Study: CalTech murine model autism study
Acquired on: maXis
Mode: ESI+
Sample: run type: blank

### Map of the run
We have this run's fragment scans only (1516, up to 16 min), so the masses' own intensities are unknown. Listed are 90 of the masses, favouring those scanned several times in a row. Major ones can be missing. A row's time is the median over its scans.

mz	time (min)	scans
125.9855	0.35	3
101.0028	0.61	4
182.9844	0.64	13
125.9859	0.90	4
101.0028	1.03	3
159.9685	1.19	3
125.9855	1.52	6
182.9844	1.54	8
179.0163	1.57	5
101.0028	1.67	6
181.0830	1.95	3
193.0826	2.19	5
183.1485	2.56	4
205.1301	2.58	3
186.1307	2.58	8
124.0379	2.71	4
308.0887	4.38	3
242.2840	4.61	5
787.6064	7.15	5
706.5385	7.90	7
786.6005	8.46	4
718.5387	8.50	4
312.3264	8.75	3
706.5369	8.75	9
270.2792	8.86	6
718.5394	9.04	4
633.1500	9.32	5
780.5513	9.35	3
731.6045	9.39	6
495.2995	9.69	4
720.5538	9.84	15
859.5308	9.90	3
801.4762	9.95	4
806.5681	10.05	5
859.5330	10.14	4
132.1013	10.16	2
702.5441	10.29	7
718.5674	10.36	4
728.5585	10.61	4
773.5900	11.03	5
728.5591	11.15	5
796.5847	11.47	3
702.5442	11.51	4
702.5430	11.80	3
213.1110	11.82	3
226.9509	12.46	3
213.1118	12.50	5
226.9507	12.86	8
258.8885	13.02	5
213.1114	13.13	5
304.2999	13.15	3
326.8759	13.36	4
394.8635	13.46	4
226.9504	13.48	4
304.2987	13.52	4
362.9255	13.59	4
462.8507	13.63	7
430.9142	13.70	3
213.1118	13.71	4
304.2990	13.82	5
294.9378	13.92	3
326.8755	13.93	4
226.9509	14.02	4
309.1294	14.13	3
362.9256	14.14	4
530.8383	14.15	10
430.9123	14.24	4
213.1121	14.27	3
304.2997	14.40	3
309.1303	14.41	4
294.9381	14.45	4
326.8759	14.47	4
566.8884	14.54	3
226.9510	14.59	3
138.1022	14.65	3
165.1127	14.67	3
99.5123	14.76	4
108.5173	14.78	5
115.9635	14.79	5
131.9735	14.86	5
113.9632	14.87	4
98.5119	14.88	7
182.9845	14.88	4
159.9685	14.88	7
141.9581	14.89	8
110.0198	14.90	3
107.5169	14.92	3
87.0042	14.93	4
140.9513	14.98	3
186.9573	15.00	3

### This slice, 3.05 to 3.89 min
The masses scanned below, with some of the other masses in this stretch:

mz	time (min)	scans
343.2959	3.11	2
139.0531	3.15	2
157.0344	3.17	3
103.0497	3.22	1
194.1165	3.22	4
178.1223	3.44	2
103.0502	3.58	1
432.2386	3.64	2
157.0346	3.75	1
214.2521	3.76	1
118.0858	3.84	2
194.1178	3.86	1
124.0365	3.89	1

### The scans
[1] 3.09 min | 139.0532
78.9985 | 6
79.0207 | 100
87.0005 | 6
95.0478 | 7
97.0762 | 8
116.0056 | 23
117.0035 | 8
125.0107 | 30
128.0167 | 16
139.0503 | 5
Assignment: Likely formula C3H10N2O2S ([M+H]+, ion C3H11N2O2S+). This scan alone may not settle the call.
Fragment ions: 87.0005 C2H3N2S+ | 79.0207 C2H7OS+

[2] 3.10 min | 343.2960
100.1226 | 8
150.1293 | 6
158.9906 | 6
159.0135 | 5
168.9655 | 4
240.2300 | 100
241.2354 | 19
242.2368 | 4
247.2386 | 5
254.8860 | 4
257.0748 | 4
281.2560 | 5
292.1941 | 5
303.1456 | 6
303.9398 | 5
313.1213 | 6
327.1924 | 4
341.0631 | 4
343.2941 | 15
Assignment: Ion formula C19H39N2O3+; adduct and structure open. Likely class: Carboxylic acids and derivatives.
Fragment ions: 343.2941 precursor | 281.2560 C17H33N2O+ | 247.2386 C13H31N2O2+ | 240.2300 C15H30NO+

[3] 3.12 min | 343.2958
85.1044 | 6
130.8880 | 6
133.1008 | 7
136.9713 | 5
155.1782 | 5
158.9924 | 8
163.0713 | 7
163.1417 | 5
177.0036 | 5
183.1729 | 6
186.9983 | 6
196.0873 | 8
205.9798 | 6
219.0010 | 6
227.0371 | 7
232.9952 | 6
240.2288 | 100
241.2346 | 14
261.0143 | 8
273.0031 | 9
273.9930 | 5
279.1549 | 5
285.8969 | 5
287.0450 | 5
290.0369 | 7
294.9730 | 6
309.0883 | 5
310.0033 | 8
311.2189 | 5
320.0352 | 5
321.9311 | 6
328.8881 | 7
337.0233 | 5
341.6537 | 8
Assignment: Best ion formula, uncertain: C19H39N2O3+. Much of the strong signal is not assigned to this ion.

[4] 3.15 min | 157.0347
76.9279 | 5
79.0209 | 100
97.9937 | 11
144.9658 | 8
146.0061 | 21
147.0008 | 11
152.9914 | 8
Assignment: Best ion formula, uncertain: C4H13O2S2+. This scan alone may not settle the call.
Fragment ions: 79.0209 C2H7OS+

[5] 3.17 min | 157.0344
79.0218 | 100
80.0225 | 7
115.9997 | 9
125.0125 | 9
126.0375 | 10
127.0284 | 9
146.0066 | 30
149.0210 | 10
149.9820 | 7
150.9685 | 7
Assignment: Best ion formula, uncertain: C4H13O2S2+.
Fragment ions: 79.0218 C2H7OS+

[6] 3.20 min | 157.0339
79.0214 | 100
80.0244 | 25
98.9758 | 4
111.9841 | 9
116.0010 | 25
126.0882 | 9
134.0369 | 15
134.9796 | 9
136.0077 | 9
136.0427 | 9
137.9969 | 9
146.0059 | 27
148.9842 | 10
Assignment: Ion formula C4H13O2S2+; adduct and structure open. This scan alone may not settle the call.
Fragment ions: 79.0214 C2H7OS+

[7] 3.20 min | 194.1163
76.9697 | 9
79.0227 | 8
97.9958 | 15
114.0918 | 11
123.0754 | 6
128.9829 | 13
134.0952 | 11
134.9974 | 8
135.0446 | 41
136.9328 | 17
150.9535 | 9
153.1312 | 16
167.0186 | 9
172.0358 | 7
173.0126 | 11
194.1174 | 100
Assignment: Ion formula C11H16NO2+; adduct and structure open. This scan alone may not settle the call.

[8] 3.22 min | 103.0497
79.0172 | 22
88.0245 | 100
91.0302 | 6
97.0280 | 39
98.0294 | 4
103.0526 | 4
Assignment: Best ion formula, uncertain: C3H7N2O2+. This scan alone may not settle the call. Much of the strong signal is not assigned to this ion.

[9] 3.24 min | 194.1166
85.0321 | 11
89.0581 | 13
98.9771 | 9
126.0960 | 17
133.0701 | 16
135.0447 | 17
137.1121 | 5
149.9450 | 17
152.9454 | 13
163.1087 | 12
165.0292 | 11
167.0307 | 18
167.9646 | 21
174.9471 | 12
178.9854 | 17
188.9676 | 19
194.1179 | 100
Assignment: Best ion formula, uncertain: C11H16NO2+. This scan alone may not settle the call. Much of the strong signal is not assigned to this ion.

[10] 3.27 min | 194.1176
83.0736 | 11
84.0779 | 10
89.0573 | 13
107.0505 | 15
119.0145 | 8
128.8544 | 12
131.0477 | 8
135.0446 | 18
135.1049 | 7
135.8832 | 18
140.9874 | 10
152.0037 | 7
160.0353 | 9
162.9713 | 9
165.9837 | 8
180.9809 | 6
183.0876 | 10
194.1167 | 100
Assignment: Likely formula C11H15NO2 ([M+H]+, ion C11H16NO2+).

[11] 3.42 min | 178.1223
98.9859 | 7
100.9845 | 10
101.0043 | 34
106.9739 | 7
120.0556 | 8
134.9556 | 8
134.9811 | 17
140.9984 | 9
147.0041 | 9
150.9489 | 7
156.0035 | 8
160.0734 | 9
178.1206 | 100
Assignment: Best ion formula, uncertain: C11H16NO+. This scan alone may not settle the call.

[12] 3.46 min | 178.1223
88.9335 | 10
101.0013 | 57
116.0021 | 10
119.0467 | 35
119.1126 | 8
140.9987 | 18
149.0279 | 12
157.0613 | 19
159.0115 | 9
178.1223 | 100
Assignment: Best ion formula, uncertain: C11H16NO+. This scan alone may not settle the call. Much of the strong signal is not assigned to this ion.

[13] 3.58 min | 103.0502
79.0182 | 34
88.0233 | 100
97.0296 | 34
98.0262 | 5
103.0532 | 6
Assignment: Best ion formula, uncertain: C3H7N2O2+. Much of the strong signal is not assigned to this ion.

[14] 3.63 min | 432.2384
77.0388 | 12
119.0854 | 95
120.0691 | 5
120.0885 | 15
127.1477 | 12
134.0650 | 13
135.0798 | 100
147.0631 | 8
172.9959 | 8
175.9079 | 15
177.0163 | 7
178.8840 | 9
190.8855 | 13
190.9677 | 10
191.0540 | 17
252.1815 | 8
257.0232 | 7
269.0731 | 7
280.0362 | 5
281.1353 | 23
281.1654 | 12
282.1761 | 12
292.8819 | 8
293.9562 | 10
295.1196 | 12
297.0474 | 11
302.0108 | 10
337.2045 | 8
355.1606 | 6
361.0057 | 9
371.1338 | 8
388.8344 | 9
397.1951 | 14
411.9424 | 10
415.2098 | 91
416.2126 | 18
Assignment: Best ion formula, uncertain: C24H34NO6+.
Fragment ions: 415.2098 C24H31O6+ | 252.1815 C11H26NO5+ | 191.0540 C7H11O6+ | 135.0798 C9H11O+ | 127.1477 C9H19+ | 119.0854 C9H11+ | 77.0388 C6H5+

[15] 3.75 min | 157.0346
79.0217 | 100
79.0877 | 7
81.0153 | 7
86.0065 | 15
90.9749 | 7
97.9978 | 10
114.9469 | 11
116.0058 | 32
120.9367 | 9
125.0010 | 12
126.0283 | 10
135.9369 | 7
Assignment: Ion formula C4H13O2S2+; adduct and structure open. This scan alone may not settle the call.
Fragment ions: 79.0217 C2H7OS+

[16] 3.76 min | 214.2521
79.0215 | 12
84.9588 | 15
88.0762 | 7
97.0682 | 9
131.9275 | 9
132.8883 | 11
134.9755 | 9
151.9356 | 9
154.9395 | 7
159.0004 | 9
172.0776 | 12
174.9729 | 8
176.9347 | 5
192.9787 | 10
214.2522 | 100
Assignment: Best ion formula, uncertain: C14H32N+. This scan alone may not settle the call.

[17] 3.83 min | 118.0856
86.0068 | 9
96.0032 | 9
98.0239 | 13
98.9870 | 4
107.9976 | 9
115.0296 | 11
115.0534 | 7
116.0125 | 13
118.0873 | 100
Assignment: Best ion formula, uncertain: C5H12NO2+.

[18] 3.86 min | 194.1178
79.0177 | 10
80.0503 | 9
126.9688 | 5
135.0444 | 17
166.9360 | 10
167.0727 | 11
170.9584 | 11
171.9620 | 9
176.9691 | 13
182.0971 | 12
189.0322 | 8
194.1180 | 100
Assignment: Likely formula C11H15NO2 ([M+H]+, ion C11H16NO2+).

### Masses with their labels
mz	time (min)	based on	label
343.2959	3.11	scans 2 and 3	C19H39N2O3+
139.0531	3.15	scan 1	probably C3H10N2O2S [M+H]+
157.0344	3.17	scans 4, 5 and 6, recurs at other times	tentatively C4H13O2S2+ (perhaps background, or a peak's tail)
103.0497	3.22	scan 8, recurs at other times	tentatively C3H7N2O2+ (the spectrum may be mixed) (perhaps background, or a peak's tail)
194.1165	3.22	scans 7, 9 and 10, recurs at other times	probably C11H15NO2 [M+H]+ (perhaps background, or a peak's tail)
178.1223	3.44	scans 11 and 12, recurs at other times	tentatively C11H16NO+ (perhaps background, or a peak's tail)
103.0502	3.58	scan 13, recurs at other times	tentatively C3H7N2O2+ (the spectrum may be mixed) (perhaps background, or a peak's tail)
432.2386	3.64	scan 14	tentatively C24H34NO6+
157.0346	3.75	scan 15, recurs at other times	probably C4H13O2S2+ (perhaps background, or a peak's tail)
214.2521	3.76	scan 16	tentatively C14H32N+
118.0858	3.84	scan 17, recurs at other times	tentatively C5H12NO2+ (perhaps background, or a peak's tail)
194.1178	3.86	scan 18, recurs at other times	probably C11H15NO2 [M+H]+ (perhaps background, or a peak's tail)
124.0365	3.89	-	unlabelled